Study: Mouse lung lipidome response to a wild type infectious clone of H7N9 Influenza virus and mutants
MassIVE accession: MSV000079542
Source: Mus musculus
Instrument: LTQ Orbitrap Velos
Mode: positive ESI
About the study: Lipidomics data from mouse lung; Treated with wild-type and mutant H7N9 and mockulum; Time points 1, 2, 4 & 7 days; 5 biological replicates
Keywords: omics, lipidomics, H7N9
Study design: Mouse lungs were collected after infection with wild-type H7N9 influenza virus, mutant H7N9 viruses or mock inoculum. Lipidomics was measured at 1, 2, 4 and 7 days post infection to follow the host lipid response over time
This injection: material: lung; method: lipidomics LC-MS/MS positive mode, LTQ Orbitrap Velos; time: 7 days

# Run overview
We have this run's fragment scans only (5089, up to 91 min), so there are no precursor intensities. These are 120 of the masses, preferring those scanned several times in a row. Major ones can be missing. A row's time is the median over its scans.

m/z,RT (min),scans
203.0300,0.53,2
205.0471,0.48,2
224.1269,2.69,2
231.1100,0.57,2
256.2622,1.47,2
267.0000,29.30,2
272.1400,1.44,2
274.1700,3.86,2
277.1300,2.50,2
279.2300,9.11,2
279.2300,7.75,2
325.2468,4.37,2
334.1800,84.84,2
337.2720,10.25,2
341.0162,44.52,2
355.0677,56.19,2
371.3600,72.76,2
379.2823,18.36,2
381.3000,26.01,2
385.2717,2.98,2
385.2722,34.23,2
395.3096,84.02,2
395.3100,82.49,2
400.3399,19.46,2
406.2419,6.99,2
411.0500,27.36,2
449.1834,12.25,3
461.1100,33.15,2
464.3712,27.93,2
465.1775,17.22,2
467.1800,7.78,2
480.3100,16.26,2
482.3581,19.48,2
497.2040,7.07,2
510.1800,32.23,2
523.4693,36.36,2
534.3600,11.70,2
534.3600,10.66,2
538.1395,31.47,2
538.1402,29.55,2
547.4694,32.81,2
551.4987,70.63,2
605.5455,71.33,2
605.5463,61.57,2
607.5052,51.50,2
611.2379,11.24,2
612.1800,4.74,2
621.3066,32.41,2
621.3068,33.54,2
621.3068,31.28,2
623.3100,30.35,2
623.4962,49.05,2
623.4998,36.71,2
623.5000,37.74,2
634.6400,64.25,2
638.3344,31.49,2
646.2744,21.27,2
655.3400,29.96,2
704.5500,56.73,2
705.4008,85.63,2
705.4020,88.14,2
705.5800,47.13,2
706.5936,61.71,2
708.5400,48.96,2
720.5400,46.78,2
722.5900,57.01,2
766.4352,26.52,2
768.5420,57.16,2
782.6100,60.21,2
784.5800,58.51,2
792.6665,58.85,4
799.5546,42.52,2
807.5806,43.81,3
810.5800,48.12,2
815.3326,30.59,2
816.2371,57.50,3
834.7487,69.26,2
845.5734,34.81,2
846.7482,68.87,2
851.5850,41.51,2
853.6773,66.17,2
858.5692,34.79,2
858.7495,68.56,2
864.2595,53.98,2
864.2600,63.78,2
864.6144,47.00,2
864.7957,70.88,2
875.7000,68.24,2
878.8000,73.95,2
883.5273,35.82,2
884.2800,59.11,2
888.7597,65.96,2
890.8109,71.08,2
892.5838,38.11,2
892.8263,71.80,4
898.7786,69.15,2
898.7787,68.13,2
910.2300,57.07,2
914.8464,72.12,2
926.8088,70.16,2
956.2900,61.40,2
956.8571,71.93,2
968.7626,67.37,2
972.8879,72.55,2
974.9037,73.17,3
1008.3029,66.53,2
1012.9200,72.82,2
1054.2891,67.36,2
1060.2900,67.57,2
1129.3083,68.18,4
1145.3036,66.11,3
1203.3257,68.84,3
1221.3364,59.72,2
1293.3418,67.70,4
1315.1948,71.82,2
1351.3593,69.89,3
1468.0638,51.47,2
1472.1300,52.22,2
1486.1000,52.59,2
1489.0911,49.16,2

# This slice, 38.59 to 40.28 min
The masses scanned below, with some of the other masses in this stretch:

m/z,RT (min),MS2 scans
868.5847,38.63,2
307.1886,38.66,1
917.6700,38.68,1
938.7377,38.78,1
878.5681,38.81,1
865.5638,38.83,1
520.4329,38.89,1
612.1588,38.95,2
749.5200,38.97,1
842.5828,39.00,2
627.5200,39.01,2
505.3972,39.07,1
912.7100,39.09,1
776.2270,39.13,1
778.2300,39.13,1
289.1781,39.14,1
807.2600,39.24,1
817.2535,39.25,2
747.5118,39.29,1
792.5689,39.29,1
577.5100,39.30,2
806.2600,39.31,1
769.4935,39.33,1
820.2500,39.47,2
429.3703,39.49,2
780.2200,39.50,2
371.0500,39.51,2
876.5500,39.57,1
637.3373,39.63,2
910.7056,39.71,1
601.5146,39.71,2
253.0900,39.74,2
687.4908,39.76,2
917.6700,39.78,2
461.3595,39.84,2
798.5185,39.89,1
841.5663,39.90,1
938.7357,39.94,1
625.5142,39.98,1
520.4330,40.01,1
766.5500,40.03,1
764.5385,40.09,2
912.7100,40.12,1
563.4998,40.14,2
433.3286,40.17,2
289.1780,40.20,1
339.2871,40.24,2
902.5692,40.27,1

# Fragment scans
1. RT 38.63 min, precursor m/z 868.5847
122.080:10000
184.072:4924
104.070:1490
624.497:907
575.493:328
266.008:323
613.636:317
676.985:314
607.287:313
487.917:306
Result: Small ions: 122.080 C4H12NO3+, 104.070 C4H10NO2+. No confident formula. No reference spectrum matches.

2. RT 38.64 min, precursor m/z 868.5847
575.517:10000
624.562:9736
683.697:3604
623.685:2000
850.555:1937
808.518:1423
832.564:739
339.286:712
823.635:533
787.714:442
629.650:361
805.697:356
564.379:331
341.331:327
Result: Best ion formula, uncertain: C44H87NO13P+. Confidence 0.59.
Peak assignments:
339.286 = C21H39O3+
575.517 = C41H67O+
832.564 = C44H83NO11P+ loss of 2 H2O
850.555 = C44H83O13P+•

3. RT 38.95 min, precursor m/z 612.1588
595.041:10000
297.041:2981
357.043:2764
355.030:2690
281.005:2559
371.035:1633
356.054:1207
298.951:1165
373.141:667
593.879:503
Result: Likely siloxane background ion. A better scan would help confirm this. Confidence 0.93.

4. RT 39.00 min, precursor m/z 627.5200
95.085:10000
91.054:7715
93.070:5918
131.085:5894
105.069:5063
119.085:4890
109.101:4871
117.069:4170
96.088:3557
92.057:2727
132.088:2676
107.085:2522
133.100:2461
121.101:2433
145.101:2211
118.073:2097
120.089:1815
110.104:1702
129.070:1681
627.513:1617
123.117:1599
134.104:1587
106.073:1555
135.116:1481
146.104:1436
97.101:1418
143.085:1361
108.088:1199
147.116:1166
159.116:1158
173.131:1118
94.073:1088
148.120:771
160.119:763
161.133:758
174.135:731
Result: Small ions: 173.131 C13H17+, 159.116 C12H15+, 147.116 C11H15+, 145.101 C11H13+, 143.085 C11H11+, 135.116 C10H15+, 133.100 C10H13+, 131.085 C10H11+, 129.070 C10H9+, 123.117 C9H15+, 121.101 C9H13+, 119.085 C9H11+, 117.069 C9H9+, 109.101 C8H13+, 107.085 C8H11+, 105.069 C8H9+, 97.101 C7H13+, 95.085 C7H11+, 93.070 C7H9+, 91.054 C7H7+. No confident formula. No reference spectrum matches.

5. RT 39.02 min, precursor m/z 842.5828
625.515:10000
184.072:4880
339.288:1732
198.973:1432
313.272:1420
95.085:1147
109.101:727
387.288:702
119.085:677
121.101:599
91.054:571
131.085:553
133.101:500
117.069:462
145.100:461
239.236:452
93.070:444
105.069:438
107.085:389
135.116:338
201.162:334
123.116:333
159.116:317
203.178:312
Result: Small ions: 131.085 C10H11+, 121.101 C9H13+, 119.085 C9H11+, 109.101 C8H13+, 95.085 C7H11+, 91.054 C7H7+. No confident formula. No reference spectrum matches.

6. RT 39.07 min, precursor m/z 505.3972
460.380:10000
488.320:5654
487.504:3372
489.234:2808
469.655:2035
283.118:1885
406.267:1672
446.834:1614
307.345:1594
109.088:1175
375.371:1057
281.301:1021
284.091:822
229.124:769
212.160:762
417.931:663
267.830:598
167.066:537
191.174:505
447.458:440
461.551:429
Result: Best ion formula, uncertain: C30H53N2O4+. A better scan would help confirm this. Some main peaks are unassigned, so the spectrum may be mixed.

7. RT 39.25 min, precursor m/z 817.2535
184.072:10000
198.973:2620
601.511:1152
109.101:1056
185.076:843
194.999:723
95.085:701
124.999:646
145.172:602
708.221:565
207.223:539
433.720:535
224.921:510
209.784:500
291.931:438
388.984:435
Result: Small ions: 109.101 C8H13+, 95.085 C7H11+. No confident formula. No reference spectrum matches.

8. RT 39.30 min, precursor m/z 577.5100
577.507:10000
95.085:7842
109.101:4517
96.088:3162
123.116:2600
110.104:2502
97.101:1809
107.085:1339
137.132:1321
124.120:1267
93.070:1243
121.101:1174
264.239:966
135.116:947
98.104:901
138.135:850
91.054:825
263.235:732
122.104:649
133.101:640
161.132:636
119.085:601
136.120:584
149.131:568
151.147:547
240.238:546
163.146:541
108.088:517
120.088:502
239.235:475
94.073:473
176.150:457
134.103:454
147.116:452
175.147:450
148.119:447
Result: Small ions: 161.132 C12H17+, 151.147 C11H19+, 149.131 C11H17+, 147.116 C11H15+, 137.132 C10H17+, 135.116 C10H15+, 133.101 C10H13+, 123.116 C9H15+, 121.101 C9H13+, 119.085 C9H11+, 109.101 C8H13+, 107.085 C8H11+, 97.101 C7H13+, 95.085 C7H11+, 93.070 C7H9+, 91.054 C7H7+. No confident formula. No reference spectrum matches.

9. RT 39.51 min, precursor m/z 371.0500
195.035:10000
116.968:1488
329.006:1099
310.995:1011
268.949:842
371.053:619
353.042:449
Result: Candidate ion formulas, none certain: C15H16FN2O4S2+, score 0.36. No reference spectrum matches.

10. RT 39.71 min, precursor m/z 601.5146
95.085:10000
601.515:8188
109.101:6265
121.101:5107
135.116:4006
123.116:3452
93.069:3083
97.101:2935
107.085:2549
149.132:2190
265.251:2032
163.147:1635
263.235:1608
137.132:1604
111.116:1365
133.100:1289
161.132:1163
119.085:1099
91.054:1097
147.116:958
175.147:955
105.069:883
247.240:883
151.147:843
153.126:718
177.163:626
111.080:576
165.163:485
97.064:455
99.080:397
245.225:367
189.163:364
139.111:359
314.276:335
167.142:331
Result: C39H69O4+; most likely C39H70O5 as [M+H-H2O]+. No structure assigned. Confidence 0.83.
Peak assignments:
91.054 = C7H7+
93.069 = C7H9+
95.085 = C7H11+
97.064 = C6H9O+
97.101 = C7H13+
105.069 = C8H9+
107.085 = C8H11+
109.101 = C8H13+
111.080 = C7H11O+
111.116 = C8H15+
119.085 = C9H11+
121.101 = C9H13+
123.116 = C9H15+
133.100 = C10H13+
135.116 = C10H15+
137.132 = C10H17+
147.116 = C11H15+
149.132 = C11H17+
151.147 = C11H19+
153.126 = C10H17O+
161.132 = C12H17+
163.147 = C12H19+
165.163 = C12H21+
175.147 = C13H19+
177.163 = C13H21+
247.240 = C18H31+
263.235 = C18H31O+
265.251 = C18H33O+
601.515 = C39H69O4+ (precursor)

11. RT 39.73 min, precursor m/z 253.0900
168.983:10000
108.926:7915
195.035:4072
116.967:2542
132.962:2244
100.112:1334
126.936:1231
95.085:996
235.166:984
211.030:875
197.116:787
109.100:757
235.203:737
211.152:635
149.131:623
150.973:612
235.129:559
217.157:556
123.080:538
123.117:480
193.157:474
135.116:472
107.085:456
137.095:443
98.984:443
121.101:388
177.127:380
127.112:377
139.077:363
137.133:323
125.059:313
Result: Small ions: 109.100 C8H13+, 95.085 C7H11+. No confident formula. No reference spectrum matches.

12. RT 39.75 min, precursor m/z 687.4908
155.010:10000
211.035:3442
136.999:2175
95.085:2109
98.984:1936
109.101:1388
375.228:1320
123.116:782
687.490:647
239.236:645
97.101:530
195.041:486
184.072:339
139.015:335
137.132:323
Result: Candidate ion formulas, none certain: C38H72O8P+, score 0.80. If right, neutral C38H71O8P, [M+H]+. Assuming C38H72O8P+: fragment formulas: 375.228 C19H36O5P+, 239.236 C16H31O+, 211.035 C6H12O6P+, 195.041 C6H12O5P+, 155.010 C3H8O5P+, 136.999 C3H6O4P+, 123.116 C9H15+, 109.101 C8H13+, 98.984 H4O4P+, 97.101 C7H13+, 95.085 C7H11+. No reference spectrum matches.

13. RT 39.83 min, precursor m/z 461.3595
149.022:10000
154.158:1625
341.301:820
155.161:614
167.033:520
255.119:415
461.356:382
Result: Best ion formula, uncertain: C29H49O4+. Another ion of the same compound would help confirm this. Confidence 0.73.
Peak assignments:
149.022 = C8H5O3+
167.033 = C8H7O4+
461.356 = C29H49O4+ (precursor)

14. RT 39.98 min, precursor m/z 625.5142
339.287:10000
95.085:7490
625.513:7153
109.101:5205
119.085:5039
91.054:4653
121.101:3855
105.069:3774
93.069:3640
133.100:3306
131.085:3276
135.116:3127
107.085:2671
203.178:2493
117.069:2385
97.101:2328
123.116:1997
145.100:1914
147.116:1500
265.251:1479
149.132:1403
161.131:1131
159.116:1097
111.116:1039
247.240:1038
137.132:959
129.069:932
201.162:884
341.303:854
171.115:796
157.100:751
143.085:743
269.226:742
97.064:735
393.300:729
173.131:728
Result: Composition C41H69O4+; not identified further. Confidence 0.98. Class: Glycerolipids.
Peak assignments:
91.054 = C7H7+
93.069 = C7H9+
95.085 = C7H11+
97.064 = C6H9O+
97.101 = C7H13+
105.069 = C8H9+
107.085 = C8H11+
109.101 = C8H13+
111.116 = C8H15+
117.069 = C9H9+
119.085 = C9H11+
121.101 = C9H13+
123.116 = C9H15+
129.069 = C10H9+
131.085 = C10H11+
133.100 = C10H13+
135.116 = C10H15+
137.132 = C10H17+
143.085 = C11H11+
145.100 = C11H13+
147.116 = C11H15+
149.132 = C11H17+
157.100 = C12H13+
159.116 = C12H15+
161.131 = C12H17+
171.115 = C13H15+
173.131 = C13H17+
203.178 = C15H23+
265.251 = C18H33O+
269.226 = C20H29+
339.287 = C21H39O3+
341.303 = C21H41O3+
393.300 = C24H41O4+
625.513 = C41H69O4+ (precursor)

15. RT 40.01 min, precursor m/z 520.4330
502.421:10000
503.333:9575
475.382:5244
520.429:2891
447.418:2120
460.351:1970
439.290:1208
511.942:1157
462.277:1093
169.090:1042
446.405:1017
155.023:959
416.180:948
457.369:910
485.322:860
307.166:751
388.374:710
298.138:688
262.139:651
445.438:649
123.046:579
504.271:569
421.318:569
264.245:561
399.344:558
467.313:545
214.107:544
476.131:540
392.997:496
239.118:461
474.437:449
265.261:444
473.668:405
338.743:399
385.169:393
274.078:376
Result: Best ion formula, uncertain: C32H58NO4+.

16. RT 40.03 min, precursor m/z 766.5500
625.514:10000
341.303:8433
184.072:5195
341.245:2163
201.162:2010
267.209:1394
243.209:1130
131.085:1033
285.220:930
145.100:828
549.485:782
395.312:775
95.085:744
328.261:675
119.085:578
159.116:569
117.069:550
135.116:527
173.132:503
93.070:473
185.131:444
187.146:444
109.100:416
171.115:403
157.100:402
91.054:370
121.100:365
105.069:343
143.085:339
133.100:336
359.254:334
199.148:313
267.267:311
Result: Small ions: 173.132 C13H17+, 159.116 C12H15+, 145.100 C11H13+, 135.116 C10H15+, 131.085 C10H11+, 119.085 C9H11+, 117.069 C9H9+, 95.085 C7H11+. No confident formula. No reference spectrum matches.

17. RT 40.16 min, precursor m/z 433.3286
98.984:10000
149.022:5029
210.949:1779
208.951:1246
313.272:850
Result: Best ion formula, uncertain: C27H45O4+. Some main peaks are unassigned, so the spectrum may be mixed.

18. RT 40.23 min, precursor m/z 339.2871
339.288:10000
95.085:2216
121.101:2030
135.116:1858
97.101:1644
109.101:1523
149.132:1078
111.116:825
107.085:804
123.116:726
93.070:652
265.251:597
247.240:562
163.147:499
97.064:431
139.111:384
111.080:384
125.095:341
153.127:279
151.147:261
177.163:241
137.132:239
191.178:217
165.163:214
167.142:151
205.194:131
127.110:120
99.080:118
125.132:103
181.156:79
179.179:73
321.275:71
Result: Composition C21H39O3+; not identified further. Confidence 1.00.
Peak assignments:
93.070 = C7H9+
95.085 = C7H11+
97.064 = C6H9O+
97.101 = C7H13+
99.080 = C6H11O+
107.085 = C8H11+
109.101 = C8H13+
111.080 = C7H11O+
111.116 = C8H15+
121.101 = C9H13+
123.116 = C9H15+
125.095 = C8H13O+
125.132 = C9H17+
127.110 = C8H15O+
135.116 = C10H15+
137.132 = C10H17+
139.111 = C9H15O+
149.132 = C11H17+
151.147 = C11H19+
153.127 = C10H17O+
163.147 = C12H19+
165.163 = C12H21+
167.142 = C11H19O+
177.163 = C13H21+
191.178 = C14H23+
205.194 = C15H25+
247.240 = C18H31+ loss of C3H8O3
265.251 = C18H33O+ loss of C3H6O2
339.288 = C21H39O3+ (precursor)

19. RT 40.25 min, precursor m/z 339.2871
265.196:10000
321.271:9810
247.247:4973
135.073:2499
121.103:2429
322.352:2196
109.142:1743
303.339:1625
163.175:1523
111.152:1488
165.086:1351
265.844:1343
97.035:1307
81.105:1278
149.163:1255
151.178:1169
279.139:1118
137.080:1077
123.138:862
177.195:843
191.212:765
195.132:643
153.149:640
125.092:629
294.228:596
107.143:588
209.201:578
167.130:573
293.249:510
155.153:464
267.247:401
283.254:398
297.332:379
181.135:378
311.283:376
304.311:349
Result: Composition C21H39O3+; not identified further. A better scan would help confirm this. Some main peaks are unassigned, so the spectrum may be mixed.

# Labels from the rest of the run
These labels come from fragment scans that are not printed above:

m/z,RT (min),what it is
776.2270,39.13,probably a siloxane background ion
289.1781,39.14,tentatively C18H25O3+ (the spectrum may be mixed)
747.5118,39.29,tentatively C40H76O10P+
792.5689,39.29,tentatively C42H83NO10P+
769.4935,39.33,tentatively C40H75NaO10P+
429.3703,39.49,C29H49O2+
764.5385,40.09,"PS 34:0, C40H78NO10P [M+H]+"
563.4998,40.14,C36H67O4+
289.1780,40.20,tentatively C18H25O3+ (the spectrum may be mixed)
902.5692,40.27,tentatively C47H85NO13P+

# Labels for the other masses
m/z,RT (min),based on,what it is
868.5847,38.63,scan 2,tentatively C44H87NO13P+
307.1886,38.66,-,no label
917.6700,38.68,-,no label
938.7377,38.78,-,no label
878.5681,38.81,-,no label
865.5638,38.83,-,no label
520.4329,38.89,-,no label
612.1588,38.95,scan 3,probably a siloxane background ion
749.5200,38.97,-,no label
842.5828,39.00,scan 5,no label
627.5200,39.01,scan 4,no label
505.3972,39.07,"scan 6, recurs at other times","tentatively C30H53N2O4+ (the spectrum may be mixed) (perhaps background, or a peak's tail)"
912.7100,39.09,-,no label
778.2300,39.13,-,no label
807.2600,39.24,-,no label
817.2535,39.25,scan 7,no label
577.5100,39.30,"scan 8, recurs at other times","no label (perhaps background, or a peak's tail)"
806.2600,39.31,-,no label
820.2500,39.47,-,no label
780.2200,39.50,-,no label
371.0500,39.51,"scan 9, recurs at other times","no label (perhaps background, or a peak's tail)"
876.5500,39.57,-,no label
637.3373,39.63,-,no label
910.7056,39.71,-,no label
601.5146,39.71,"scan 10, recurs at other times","probably C39H70O5 [M+H-H2O]+ (perhaps background, or a peak's tail)"
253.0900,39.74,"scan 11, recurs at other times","no label (perhaps background, or a peak's tail)"
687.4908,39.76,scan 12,no label
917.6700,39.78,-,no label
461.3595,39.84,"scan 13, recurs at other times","tentatively C29H49O4+ (perhaps background, or a peak's tail)"
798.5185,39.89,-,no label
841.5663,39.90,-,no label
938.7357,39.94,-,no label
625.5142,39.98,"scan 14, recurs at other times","C41H69O4+ (perhaps background, or a peak's tail)"
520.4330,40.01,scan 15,tentatively C32H58NO4+
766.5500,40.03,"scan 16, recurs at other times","no label (perhaps background, or a peak's tail)"
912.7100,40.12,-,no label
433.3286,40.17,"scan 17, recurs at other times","tentatively C27H45O4+ (the spectrum may be mixed) (perhaps background, or a peak's tail)"
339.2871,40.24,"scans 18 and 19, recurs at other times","C21H39O3+ (perhaps background, or a peak's tail)"